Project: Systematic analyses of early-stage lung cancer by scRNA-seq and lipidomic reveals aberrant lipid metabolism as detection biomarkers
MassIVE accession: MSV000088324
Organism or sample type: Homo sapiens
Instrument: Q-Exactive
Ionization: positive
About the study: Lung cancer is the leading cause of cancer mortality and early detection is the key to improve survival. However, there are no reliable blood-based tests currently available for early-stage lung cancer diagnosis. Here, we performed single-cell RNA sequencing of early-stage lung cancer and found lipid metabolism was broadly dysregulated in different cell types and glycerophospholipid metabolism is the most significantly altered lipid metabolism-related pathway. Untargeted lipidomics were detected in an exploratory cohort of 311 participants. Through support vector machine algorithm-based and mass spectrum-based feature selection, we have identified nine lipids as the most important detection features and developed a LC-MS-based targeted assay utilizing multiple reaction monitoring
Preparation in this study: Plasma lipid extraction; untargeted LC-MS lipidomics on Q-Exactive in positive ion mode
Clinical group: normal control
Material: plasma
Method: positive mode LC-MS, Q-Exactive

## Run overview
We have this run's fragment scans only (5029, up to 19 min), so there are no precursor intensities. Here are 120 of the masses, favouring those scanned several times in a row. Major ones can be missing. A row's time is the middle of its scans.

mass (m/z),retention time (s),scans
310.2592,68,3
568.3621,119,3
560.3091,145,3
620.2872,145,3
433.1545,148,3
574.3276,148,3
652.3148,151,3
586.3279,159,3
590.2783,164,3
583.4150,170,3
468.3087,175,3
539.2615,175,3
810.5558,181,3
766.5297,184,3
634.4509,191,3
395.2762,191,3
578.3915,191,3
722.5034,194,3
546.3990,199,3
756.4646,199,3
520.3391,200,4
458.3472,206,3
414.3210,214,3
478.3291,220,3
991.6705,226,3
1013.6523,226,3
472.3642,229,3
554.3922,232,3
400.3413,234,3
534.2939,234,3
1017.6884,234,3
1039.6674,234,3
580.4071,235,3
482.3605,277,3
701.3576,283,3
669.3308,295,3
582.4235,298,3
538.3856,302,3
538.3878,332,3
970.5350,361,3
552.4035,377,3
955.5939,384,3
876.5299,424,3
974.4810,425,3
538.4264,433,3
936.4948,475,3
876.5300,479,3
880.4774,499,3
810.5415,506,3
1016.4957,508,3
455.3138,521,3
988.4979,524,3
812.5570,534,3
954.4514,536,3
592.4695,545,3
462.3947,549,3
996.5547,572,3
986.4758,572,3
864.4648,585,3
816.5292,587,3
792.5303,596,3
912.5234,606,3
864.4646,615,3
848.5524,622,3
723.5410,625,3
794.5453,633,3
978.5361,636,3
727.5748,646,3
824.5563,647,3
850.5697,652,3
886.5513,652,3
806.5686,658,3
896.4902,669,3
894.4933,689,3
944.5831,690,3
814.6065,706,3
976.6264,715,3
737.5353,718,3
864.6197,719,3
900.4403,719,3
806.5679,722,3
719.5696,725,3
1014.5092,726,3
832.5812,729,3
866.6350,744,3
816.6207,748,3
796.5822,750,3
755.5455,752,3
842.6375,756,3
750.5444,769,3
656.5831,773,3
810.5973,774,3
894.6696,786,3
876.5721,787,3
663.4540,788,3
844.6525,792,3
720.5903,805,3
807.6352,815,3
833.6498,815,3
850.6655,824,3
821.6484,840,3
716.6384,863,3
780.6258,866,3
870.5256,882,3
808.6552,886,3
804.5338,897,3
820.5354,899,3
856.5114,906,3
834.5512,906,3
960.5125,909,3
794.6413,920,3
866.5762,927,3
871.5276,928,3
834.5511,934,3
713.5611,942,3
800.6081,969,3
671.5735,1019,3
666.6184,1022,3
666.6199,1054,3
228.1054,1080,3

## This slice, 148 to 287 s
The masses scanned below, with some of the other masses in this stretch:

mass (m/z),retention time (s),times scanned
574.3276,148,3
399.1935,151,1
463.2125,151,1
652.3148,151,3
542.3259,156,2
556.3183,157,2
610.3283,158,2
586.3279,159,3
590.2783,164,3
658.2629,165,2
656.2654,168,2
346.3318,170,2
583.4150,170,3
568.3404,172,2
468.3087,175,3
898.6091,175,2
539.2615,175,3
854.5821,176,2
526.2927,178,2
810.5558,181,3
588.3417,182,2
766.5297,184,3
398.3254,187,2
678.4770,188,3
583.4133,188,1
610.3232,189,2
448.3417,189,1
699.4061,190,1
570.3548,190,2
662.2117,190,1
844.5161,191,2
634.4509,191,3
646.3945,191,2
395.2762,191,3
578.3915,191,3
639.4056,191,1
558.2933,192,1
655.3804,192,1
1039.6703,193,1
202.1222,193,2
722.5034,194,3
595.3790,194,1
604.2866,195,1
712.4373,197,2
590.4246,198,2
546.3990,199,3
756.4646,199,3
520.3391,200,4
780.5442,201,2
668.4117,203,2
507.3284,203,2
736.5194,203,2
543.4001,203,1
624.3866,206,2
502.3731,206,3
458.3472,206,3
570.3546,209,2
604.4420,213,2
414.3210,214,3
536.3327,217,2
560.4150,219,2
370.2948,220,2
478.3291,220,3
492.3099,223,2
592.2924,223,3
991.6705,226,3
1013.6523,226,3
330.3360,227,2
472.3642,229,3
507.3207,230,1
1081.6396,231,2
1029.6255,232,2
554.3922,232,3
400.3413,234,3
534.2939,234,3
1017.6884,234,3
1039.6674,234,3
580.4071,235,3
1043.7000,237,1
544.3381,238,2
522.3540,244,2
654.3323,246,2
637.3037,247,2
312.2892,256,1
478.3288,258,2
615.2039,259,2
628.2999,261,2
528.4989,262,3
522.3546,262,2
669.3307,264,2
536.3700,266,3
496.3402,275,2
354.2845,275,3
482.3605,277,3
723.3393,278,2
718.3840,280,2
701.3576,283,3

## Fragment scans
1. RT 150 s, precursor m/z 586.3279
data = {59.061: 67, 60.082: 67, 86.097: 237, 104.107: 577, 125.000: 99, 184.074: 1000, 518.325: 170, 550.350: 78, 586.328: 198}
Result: Fragments with one fitting formula: 104.107 C5H14NO+, 86.097 C5H12N+, 60.082 C3H10N+, 59.061 C2H7N2+. Ranked ion formulas (unconfirmed): C35H44N3O5+, score 0.25.

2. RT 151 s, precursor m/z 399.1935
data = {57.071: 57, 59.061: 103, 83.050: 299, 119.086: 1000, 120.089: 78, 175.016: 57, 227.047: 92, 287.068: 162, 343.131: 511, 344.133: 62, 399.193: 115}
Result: Losses from the precursor: C4H8 to 343.131. Fragments with one fitting formula: 119.086 C9H11+, 59.061 C2H7N2+, 57.071 C4H9+. Ranked ion formulas (unconfirmed): C22H27N2O5+, score 0.09.

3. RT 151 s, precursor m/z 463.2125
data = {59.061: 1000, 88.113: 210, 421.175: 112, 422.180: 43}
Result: Fragments with one fitting formula: 88.113 C5H14N+, 59.061 C2H7N2+.

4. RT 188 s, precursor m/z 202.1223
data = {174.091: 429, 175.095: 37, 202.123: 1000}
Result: [M+H]+ of C13H15NO; best candidate, uncertain: 6-ethoxy-2,4-dimethylquinoline, CCOc1ccc2nc(C)cc(C)c2c1. Confidence 0.66.
Assigned peaks:
m/z 174.091 C11H12NO+ loss of C2H4
m/z 202.123 C13H16NO+ (precursor)
Ranked candidates for C13H15NO [M+H]+:
6-ethoxy-2,4-dimethylquinoline, CCOc1ccc2nc(C)cc(C)c2c1: 0.66
other: 0.34

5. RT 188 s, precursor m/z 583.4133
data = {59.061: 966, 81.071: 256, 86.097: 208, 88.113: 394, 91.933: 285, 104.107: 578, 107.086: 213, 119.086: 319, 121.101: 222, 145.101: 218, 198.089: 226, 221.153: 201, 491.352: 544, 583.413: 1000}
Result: Fragments with one fitting formula: 107.086 C8H11+, 104.107 C5H14NO+, 88.113 C5H14N+, 86.097 C5H12N+, 81.071 C6H9+, 59.061 C2H7N2+.

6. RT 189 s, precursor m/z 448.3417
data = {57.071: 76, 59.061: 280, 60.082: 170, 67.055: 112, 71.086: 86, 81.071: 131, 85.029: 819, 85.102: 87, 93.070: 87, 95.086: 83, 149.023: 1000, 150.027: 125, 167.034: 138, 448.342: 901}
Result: Tentative composition C27H46NO4+. Confidence 0.71.
Assigned peaks:
m/z 57.071 C4H9+
m/z 60.082 C3H10N+
m/z 67.055 C5H7+
m/z 71.086 C5H11+
m/z 81.071 C6H9+
m/z 85.029 C4H5O2+
m/z 85.102 C6H13+
m/z 93.070 C7H9+
m/z 95.086 C7H11+
m/z 149.023 C8H5O3+
m/z 167.034 C8H7O4+
m/z 448.342 C27H46NO4+ (precursor)

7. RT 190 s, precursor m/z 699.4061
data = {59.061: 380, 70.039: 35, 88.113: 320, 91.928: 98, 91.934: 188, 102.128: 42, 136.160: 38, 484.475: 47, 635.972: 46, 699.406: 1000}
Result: Tentative composition C35H64KO11+. This ion alone may not settle the call.

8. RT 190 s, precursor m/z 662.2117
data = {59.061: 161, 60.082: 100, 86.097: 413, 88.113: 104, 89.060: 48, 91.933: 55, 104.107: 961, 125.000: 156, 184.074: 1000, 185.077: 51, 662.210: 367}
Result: Fragments with one fitting formula: 104.107 C5H14NO+, 88.113 C5H14N+, 86.097 C5H12N+, 60.082 C3H10N+, 59.061 C2H7N2+.

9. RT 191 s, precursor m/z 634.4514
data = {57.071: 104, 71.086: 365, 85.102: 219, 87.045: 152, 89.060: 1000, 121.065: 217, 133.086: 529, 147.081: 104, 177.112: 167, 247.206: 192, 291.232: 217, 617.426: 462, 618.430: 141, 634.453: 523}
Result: Nonoxynol-9, C33H60O10, [M+NH4]+, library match (level 2). SMILES CCCCCCCCCc1ccc(OCCOCCOCCOCCOCCOCCOCCOCCOCCO)cc1. Compound class: Benzenoids > Phenol ethers.
Assigned peaks:
m/z 57.071 C4H9+ (*CCCC)
m/z 71.086 C5H11+ (*CCCCC)
m/z 85.102 C6H13+ (*CCCCCC)
m/z 87.045 C4H7O2+
m/z 89.060 C4H9O2+ (*CCOCCO)
m/z 121.065 C8H9O+
m/z 133.086 C6H13O3+ (*CCOCCOCCO)
m/z 147.081 C10H11O+
m/z 177.112 C8H17O4+ (*CCOCCOCCOCCO)
m/z 247.206 C17H27O+ (*CCOc1ccc(CCCCCCCCC)cc1)
m/z 291.232 C19H31O2+ (*CCOCCOc1ccc(CCCCCCCCC)cc1)
m/z 617.426 C33H61O10+ loss of NH3
m/z 634.453 C33H64NO10+ (precursor)

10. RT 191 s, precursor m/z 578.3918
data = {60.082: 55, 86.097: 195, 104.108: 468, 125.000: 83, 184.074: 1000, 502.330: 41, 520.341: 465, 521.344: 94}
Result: Fragments with one fitting formula: 104.108 C5H14NO+, 86.097 C5H12N+, 60.082 C3H10N+.

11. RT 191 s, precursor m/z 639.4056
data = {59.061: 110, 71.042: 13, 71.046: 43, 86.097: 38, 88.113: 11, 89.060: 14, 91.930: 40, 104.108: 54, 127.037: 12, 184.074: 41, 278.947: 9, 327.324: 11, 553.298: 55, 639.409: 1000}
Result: Elutes with scan 9, and the two masses fit one molecule, C33H60O10, as [M+NH4]+ there and [M+Na]+ here. Going by this scan only: Fragments with one fitting formula: 104.108 C5H14NO+, 89.060 C4H9O2+, 88.113 C5H14N+, 86.097 C5H12N+, 59.061 C2H7N2+.

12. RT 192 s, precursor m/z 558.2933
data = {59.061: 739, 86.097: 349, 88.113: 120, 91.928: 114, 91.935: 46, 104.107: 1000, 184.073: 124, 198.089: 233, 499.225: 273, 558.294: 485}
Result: Tentative composition C26H50KNO7P+. This ion alone may not settle the call. Confidence 0.59.
Assigned peaks:
m/z 86.097 C5H12N+
m/z 88.113 C5H14N+
m/z 104.107 C5H14NO+
m/z 499.225 C23H41KO7P+ loss of C3H9N
m/z 558.294 C26H50KNO7P+ (precursor)

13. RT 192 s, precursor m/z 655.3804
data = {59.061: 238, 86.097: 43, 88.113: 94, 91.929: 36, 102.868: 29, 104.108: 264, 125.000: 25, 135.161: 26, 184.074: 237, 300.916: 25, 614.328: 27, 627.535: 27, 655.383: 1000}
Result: Comes out with scan 9, and together they fit one molecule, C33H60O10, as [M+NH4]+ there and [M+K]+ here. From this scan alone: Fragments with one fitting formula: 104.108 C5H14NO+, 88.113 C5H14N+, 86.097 C5H12N+, 59.061 C2H7N2+.

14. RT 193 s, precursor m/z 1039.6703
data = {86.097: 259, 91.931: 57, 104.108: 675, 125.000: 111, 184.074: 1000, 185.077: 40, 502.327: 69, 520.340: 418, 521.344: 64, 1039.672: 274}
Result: Tentative composition C52H101N2O14P2+. Confidence 0.84.
Assigned peaks:
m/z 86.097 C5H12N+
m/z 104.108 C5H14NO+
m/z 1039.672 C52H101N2O14P2+ (precursor)

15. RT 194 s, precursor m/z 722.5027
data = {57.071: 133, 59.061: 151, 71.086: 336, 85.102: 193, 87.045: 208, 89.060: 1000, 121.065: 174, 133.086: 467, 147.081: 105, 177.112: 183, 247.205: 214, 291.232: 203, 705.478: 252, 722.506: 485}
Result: [M+NH4]+ of C37H68O12; a weak lead is CCCCCCCCCc1ccc(OCCOCCOCCOCCOCCOCCOCCOCCOCCOCCOCCO)cc1 or something close to it. Confidence 0.52. Class: Phenol ethers.
Assigned peaks:
m/z 57.071 C4H9+
m/z 71.086 C5H11+
m/z 85.102 C6H13+
m/z 87.045 C4H7O2+
m/z 89.060 C4H9O2+
m/z 121.065 C8H9O+
m/z 133.086 C6H13O3+
m/z 147.081 C10H11O+
m/z 177.112 C8H17O4+
m/z 247.205 C17H27O+
m/z 291.232 C19H31O2+
m/z 705.478 C37H69O12+ loss of NH3
m/z 722.506 C37H72NO12+ (precursor)
Ranked candidates for C37H68O12 [M+NH4]+:
CCCCCCCCCc1ccc(OCCOCCOCCOCCOCCOCCOCCOCCOCCOCCOCCO)cc1: 0.37
CCCCCCC(C)(C)c1ccc(OCCOCCOCCOCCOCCOCCOCCOCCOCCOCCOCCO)cc1: 0.11
CCC(C)CCC(CC)c1ccc(OCCOCCOCCOCCOCCOCCOCCOCCOCCOCCOCCO)cc1: 0.06
other: 0.46

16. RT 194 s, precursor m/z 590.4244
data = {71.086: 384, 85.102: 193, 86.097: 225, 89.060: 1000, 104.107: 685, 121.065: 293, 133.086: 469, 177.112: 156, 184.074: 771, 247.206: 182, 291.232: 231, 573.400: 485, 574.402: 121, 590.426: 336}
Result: Losses from the precursor: NH3 to 573.400. Fragments with one fitting formula: 104.107 C5H14NO+, 89.060 C4H9O2+, 86.097 C5H12N+, 85.102 C6H13+, 71.086 C5H11+.

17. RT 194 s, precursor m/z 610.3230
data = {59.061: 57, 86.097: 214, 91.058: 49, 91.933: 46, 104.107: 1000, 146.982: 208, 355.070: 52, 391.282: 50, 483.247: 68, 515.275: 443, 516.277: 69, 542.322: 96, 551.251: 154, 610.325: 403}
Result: Losses from the precursor: C3H9N to 551.251. Fragments with one fitting formula: 104.107 C5H14NO+, 86.097 C5H12N+, 59.061 C2H7N2+.

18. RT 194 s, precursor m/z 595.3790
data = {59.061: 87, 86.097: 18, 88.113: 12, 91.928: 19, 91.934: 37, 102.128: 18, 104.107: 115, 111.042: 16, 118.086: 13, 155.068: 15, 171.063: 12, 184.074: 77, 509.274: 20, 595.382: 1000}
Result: Fragments with one fitting formula: 118.086 C5H12NO2+, 104.107 C5H14NO+, 102.128 C6H16N+, 88.113 C5H14N+, 86.097 C5H12N+, 59.061 C2H7N2+.

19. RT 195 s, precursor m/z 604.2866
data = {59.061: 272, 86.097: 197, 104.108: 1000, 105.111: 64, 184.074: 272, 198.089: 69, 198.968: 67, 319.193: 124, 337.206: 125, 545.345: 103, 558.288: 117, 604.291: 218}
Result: Fragments with one fitting formula: 104.108 C5H14NO+, 86.097 C5H12N+, 59.061 C2H7N2+.

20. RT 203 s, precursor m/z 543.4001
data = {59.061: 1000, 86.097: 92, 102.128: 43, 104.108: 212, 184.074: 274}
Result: The ion is C29H55N2O7+. This ion alone may not settle the call. Confidence 0.93.
Assigned peaks:
m/z 59.061 C2H7N2+
m/z 86.097 C5H12N+
m/z 102.128 C6H16N+
m/z 104.108 C5H14NO+

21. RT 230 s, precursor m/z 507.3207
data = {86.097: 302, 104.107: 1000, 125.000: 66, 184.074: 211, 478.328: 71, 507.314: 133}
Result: Fragments with one fitting formula: 104.107 C5H14NO+, 86.097 C5H12N+. Ranked ion formulas (unconfirmed): C31H43N2O4+, score 0.14.

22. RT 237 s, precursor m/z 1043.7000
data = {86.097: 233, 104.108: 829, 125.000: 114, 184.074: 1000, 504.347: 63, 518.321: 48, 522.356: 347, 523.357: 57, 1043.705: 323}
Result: Lipid LPC 18:1 (C26H52NO7P, [2M+H]+); chains and positions are not fixed. This ion alone may not settle the call. Confidence 0.91.
Assigned peaks:
m/z 86.097 C5H12N+
m/z 104.108 C5H14NO+
m/z 1043.705 C52H105N2O14P2+ (precursor)

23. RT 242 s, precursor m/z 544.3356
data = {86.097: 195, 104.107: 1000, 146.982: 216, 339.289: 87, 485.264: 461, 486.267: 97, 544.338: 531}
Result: Appears at about the same time as scan 22, and together they fit one molecule, C26H52NO7P, as [2M+H]+ there and [M+Na]+ here. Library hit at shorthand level: LPC 18:1 | C26H52NO7P | [M+Na]+. The chain is known only by its carbons and double bonds.
Assigned peaks:
m/z 86.097 C5H12N+
m/z 104.107 C5H14NO+
m/z 146.982 C2H5NaO4P+
m/z 485.264 C23H43NaO7P+ loss of C3H9N
m/z 544.338 C26H52NNaO7P+ (precursor)

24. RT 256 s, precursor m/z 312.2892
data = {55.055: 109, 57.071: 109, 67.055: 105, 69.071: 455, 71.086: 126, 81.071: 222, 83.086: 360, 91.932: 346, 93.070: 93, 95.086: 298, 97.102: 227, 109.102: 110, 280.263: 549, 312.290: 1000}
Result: The ion is C19H38NO2+. Confidence 0.99.
Assigned peaks:
m/z 55.055 C4H7+
m/z 57.071 C4H9+
m/z 67.055 C5H7+
m/z 69.071 C5H9+
m/z 71.086 C5H11+
m/z 81.071 C6H9+
m/z 83.086 C6H11+
m/z 93.070 C7H9+
m/z 95.086 C7H11+
m/z 97.102 C7H13+
m/z 109.102 C8H13+
m/z 280.263 C18H34NO+ loss of CH4O
m/z 312.290 C19H38NO2+ (precursor)
Ranked candidates for C19H37NO2 [M+H]+:
methyl 8-(5-hexylpyrrolidin-2-yl)octanoate, CCCCCCC1CCC(CCCCCCCC(=O)OC)N1: 0.15
COC(=O)CCCCCCCC=CCCCCCCCCN (in silico): 0.08
other: 0.77

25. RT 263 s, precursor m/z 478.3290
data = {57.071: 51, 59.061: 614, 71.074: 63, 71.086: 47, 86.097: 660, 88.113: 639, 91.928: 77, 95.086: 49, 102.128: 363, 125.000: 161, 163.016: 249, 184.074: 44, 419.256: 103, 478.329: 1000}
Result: Lipid LPC 16:0 (C24H50NO7P, [M+H-H2O]+); chains and positions are not fixed. Confidence 0.91.
Assigned peaks:
m/z 57.071 C4H9+
m/z 71.086 C5H11+
m/z 86.097 C5H12N+
m/z 88.113 C5H14N+
m/z 95.086 C7H11+
m/z 102.128 C6H16N+
m/z 125.000 C2H6O4P+
m/z 163.016 C5H8O4P+
m/z 419.256 C21H40O6P+ loss of C3H9N
m/z 478.329 C24H49NO6P+ (precursor)

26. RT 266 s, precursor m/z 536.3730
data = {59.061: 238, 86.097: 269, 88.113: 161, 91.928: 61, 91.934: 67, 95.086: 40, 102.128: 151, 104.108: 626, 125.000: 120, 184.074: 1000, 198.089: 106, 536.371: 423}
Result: Level 3: LPC 19:1 | C27H54NO7P | [M+H]+.
Assigned peaks:
m/z 86.097 C5H12N+
m/z 88.113 C5H14N+
m/z 95.086 C7H11+
m/z 102.128 C6H16N+
m/z 104.108 C5H14NO+
m/z 125.000 C2H6O4P+
m/z 198.089 C6H17NO4P+
m/z 536.371 C27H55NO7P+ (precursor)

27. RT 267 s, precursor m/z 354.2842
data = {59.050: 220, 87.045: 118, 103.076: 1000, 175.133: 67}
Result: C17H40NO6+; most likely C17H36O6 as [M+NH4]+. No structure assigned. Confidence 0.95. Class: Organooxygen compounds.
Assigned peaks:
m/z 59.050 C3H7O+
m/z 87.045 C4H7O2+
m/z 103.076 C5H11O2+
m/z 175.133 C9H19O3+
Ranked candidates for C17H36O6 [M+NH4]+:
CCCCOCCOCCOCOCCOCCOCCCC: 0.42
other: 0.58

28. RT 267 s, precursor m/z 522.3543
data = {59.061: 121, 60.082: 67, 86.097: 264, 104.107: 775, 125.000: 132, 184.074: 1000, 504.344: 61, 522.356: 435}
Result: LPC 18:1, C26H52NO7P, [M+H]+; lysophosphatidylcholine by its class-specific fragments.
Assigned peaks:
m/z 60.082 C3H10N+
m/z 86.097 C5H12N+
m/z 104.107 C5H14NO+
m/z 125.000 C2H6O4P+
m/z 504.344 C26H51NO6P+ loss of H2O
m/z 522.356 C26H53NO7P+ (precursor)

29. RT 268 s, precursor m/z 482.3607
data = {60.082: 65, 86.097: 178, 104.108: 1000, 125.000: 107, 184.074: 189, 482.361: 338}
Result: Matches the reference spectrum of LPC O-16:0: C24H52NO6P, ion [M+H]+. (ether lysophosphatidylcholine).
Assigned peaks:
m/z 60.082 C3H10N+
m/z 86.097 C5H12N+
m/z 104.108 C5H14NO+
m/z 125.000 C2H6O4P+
m/z 482.361 C24H53NO6P+ (precursor)

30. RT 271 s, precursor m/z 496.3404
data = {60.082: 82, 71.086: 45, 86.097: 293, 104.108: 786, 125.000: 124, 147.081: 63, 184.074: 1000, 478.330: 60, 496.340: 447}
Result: lysophosphatidylcholine; LPC 16:0; C24H50NO7P; [M+H]+.
Assigned peaks:
m/z 60.082 C3H10N+
m/z 71.086 C5H11+
m/z 86.097 C5H12N+
m/z 104.108 C5H14NO+
m/z 125.000 C2H6O4P+
m/z 147.081 C10H11O+
m/z 478.330 C24H49NO6P+ loss of H2O
m/z 496.340 C24H51NO7P+ (precursor)

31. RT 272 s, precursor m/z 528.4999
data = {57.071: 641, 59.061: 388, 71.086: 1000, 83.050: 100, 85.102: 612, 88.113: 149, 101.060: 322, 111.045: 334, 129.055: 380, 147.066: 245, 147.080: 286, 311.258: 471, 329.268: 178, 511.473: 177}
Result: C32H66NO4+; most likely C32H62O4 as [M+NH4]+. No structure assigned. Confidence 0.98. Class: Fatty Acyls.
Assigned peaks:
m/z 57.071 C4H9+
m/z 71.086 C5H11+
m/z 83.050 C5H7O+
m/z 85.102 C6H13+
m/z 101.060 C5H9O2+
m/z 111.045 C6H7O2+
m/z 129.055 C6H9O3+
m/z 147.066 C6H11O4+
m/z 147.080 C10H11O+
m/z 329.268 C19H37O4+ loss of C13H29N
m/z 511.473 C32H63O4+ loss of NH3
Ranked candidates for C32H62O4 [M+NH4]+:
bis(11-methyldodecyl) hexanedioate, CC(C)CCCCCCCCCCOC(=O)CCCCC(=O)OCCCCCCCCCCC(C)C: 0.23
ditridecyl hexanedioate, CCCCCCCCCCCCCOC(=O)CCCCC(=O)OCCCCCCCCCCCCC: 0.06
bis(3-butylnonyl) hexanedioate, CCCCCCC(CCCC)CCOC(=O)CCCCC(=O)OCCC(CCCC)CCCCCC: 0.05
other: 0.66

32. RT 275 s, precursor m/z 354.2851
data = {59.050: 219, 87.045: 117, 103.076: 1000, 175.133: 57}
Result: C17H40NO6+; most likely C17H36O6 as [M+NH4]+. No structure assigned. Confidence 0.95. Class: Organooxygen compounds.
Assigned peaks:
m/z 59.050 C3H7O+
m/z 87.045 C4H7O2+
m/z 103.076 C5H11O2+
m/z 175.133 C9H19O3+
Ranked candidates for C17H36O6 [M+NH4]+:
CCCCOCCOCCOCOCCOCCOCCCC: 0.42
other: 0.58

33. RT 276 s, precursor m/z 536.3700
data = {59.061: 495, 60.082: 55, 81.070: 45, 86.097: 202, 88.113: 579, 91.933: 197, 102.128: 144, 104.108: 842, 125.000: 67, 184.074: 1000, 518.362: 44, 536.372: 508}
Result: Fragments are those of a lysophosphatidylcholine. Mass fits LPC 19:1, C27H54NO7P, as [M+H]+.
Assigned peaks:
m/z 60.082 C3H10N+
m/z 81.070 C6H9+
m/z 86.097 C5H12N+
m/z 88.113 C5H14N+
m/z 102.128 C6H16N+
m/z 104.108 C5H14NO+
m/z 125.000 C2H6O4P+
m/z 518.362 C27H53NO6P+ loss of H2O
m/z 536.372 C27H55NO7P+ (precursor)

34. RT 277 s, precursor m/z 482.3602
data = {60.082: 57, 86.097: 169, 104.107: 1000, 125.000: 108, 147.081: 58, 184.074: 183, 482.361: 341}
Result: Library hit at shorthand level: LPC O-16:0 | C24H52NO6P | [M+H]+.
Assigned peaks:
m/z 60.082 C3H10N+
m/z 86.097 C5H12N+
m/z 104.107 C5H14NO+
m/z 125.000 C2H6O4P+
m/z 482.361 C24H53NO6P+ (precursor)

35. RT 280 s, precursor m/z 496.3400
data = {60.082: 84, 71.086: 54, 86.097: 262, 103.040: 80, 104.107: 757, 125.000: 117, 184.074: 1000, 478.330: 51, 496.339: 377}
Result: [M+H]+ of LPC 16:0, C24H50NO7P (rule-based lipid annotation).
Assigned peaks:
m/z 60.082 C3H10N+
m/z 71.086 C5H11+
m/z 86.097 C5H12N+
m/z 103.040 C4H7O3+
m/z 104.107 C5H14NO+
m/z 125.000 C2H6O4P+
m/z 478.330 C24H49NO6P+ loss of H2O
m/z 496.339 C24H51NO7P+ (precursor)

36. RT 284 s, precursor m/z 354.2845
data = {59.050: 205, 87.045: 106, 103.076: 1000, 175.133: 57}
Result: C17H40NO6+; most likely C17H36O6 as [M+NH4]+. No structure assigned. Confidence 0.95. Class: Organooxygen compounds.
Assigned peaks:
m/z 59.050 C3H7O+
m/z 87.045 C4H7O2+
m/z 103.076 C5H11O2+
m/z 175.133 C9H19O3+
Ranked candidates for C17H36O6 [M+NH4]+:
CCCCOCCOCCOCOCCOCCOCCCC: 0.42
other: 0.58

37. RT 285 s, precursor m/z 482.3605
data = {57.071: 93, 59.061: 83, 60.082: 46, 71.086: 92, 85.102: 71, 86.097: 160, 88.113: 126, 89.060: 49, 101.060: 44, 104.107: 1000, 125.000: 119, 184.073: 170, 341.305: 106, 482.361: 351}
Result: C24H52NO6P, [M+H]+: LPC O-16:0 or an isomer (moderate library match). The spectrum gives chain length, not branching or attachment site. Compound class: ether lysophosphatidylcholine.
Assigned peaks:
m/z 57.071 C4H9+
m/z 60.082 C3H10N+
m/z 71.086 C5H11+
m/z 85.102 C6H13+
m/z 86.097 C5H12N+
m/z 104.107 C5H14NO+
m/z 125.000 C2H6O4P+
m/z 482.361 C24H53NO6P+ (precursor)

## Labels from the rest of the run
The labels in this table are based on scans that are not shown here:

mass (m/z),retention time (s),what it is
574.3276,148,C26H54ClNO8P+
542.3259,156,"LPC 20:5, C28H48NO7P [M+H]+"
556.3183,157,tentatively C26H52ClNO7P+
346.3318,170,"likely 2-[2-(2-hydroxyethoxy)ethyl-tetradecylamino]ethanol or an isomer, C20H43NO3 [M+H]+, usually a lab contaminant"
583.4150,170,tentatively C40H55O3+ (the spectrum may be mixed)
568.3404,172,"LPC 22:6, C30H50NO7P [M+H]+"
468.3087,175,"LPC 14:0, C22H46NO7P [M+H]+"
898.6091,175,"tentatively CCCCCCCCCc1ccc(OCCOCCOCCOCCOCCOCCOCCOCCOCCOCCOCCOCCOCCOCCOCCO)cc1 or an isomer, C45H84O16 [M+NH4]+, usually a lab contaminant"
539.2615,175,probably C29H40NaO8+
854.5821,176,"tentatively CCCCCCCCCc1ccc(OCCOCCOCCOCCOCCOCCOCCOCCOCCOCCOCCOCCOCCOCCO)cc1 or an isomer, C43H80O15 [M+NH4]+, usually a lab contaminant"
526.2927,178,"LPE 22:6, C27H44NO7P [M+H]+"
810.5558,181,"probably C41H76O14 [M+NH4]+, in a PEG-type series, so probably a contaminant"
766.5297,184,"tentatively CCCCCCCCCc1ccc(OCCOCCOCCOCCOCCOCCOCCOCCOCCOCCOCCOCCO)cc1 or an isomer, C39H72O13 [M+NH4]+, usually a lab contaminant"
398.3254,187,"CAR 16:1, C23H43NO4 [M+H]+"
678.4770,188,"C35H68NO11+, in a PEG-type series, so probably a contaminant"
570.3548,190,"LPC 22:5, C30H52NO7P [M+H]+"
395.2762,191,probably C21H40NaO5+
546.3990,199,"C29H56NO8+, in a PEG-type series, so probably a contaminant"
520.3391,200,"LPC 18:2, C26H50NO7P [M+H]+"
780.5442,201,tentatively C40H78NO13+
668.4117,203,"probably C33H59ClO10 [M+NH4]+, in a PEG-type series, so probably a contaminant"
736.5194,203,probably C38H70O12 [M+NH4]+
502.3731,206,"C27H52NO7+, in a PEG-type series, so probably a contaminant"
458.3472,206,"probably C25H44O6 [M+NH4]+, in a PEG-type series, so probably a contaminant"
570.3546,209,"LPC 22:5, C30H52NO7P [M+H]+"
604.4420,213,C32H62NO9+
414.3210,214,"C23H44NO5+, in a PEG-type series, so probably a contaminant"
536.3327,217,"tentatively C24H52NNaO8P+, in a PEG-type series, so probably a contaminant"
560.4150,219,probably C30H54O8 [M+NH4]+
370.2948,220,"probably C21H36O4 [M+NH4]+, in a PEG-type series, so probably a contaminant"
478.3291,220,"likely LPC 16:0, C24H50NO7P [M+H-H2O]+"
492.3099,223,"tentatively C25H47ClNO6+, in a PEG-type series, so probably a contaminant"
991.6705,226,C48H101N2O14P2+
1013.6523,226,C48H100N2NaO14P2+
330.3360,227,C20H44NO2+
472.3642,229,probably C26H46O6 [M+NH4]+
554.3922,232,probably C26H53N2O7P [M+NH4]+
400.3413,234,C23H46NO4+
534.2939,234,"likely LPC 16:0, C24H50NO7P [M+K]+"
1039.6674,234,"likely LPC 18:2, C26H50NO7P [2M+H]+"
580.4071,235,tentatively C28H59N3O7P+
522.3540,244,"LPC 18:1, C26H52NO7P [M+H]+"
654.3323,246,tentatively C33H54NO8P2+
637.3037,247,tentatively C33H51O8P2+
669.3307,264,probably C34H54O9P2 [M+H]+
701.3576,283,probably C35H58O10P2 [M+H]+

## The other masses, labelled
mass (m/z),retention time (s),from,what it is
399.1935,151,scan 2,unassigned
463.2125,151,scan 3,unassigned
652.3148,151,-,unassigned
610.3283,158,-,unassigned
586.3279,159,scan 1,unassigned
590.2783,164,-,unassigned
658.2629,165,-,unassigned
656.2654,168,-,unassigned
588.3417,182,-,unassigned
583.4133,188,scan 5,unassigned
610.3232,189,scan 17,unassigned
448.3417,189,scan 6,tentatively C27H46NO4+
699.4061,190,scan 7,tentatively C35H64KO11+
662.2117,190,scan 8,unassigned
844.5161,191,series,"likely a PEG-type polymer or detergent, one of a series 44.026 Da apart in neutral mass"
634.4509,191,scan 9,"putatively Nonoxynol-9, C33H60O10 [M+NH4]+, usually a lab contaminant"
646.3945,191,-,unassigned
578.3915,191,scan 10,unassigned
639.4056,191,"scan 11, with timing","probably [M+Na]+ of the molecule that gives 634.4509 (putatively Nonoxynol-9), usually a lab contaminant"
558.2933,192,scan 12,tentatively C26H50KNO7P+
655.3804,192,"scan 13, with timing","probably [M+K]+ of the molecule that gives 634.4509 (putatively Nonoxynol-9), usually a lab contaminant"
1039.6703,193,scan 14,tentatively C52H101N2O14P2+
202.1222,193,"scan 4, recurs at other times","tentatively 6-ethoxy-2,4-dimethylquinoline, C13H15NO [M+H]+ (perhaps background, or a peak's tail)"
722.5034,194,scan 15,"tentatively CCCCCCCCCc1ccc(OCCOCCOCCOCCOCCOCCOCCOCCOCCOCCOCCO)cc1 or an isomer, C37H68O12 [M+NH4]+, usually a lab contaminant"
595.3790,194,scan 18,unassigned
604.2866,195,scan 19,unassigned
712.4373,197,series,"likely a PEG-type polymer or detergent, one of a series 44.026 Da apart in neutral mass"
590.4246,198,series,"likely a PEG-type polymer or detergent, one of a series 44.026 Da apart in neutral mass"
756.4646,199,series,"likely a PEG-type polymer or detergent, one of a series 44.026 Da apart in neutral mass"
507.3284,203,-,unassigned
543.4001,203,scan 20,probably C29H55N2O7+
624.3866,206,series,"likely a PEG-type polymer or detergent, one of a series 44.026 Da apart in neutral mass"
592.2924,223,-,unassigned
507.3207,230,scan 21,unassigned
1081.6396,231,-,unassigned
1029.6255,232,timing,probably [2M+K]+ of the molecule that gives 534.2939 (likely LPC 16:0)
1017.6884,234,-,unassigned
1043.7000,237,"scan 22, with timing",probably [2M+H]+ of the molecule that gives 544.3381 (putatively LPC 18:1)
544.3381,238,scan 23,"putatively LPC 18:1, C26H52NO7P [M+Na]+"
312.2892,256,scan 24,C19H38NO2+
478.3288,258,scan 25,"LPC 16:0, C24H50NO7P [M+H-H2O]+"
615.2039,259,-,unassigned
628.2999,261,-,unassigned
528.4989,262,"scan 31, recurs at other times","probably C32H62O4 [M+NH4]+ (perhaps background, or a peak's tail)"
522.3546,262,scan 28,"LPC 18:1, C26H52NO7P [M+H]+"
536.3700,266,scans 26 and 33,"LPC 19:1, C27H54NO7P [M+H]+"
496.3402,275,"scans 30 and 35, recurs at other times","LPC 16:0, C24H50NO7P [M+H]+ (perhaps background, or a peak's tail)"
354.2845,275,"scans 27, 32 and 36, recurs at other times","probably C17H36O6 [M+NH4]+ (perhaps background, or a peak's tail)"
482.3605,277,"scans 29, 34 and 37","putatively LPC O-16:0, C24H52NO6P [M+H]+"
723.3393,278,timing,probably [M+Na]+ of the molecule that gives 701.3576 (C35H58O10P2)
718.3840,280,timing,probably [M+NH4]+ of the molecule that gives 701.3576 (C35H58O10P2)

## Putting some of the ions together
- At 191 s, 3 masses probably come from one molecule, putatively Nonoxynol-9 (C33H60O10), usually a lab contaminant: 634.4509 [M+NH4]+, 639.4056 [M+Na]+ and 655.3804 [M+K]+.
- At 234 s, 2 masses probably come from one molecule, likely LPC 16:0 (C24H50NO7P): 534.2939 [M+K]+ and 1029.6255 [2M+K]+.
- At 238 s, 2 masses probably come from one molecule, putatively LPC 18:1 (C26H52NO7P): 544.3381 [M+Na]+ and 1043.7000 [2M+H]+.
- At 283 s, 3 masses probably come from one molecule, C35H58O10P2: 701.3576 [M+H]+, 723.3393 [M+Na]+ and 718.3840 [M+NH4]+.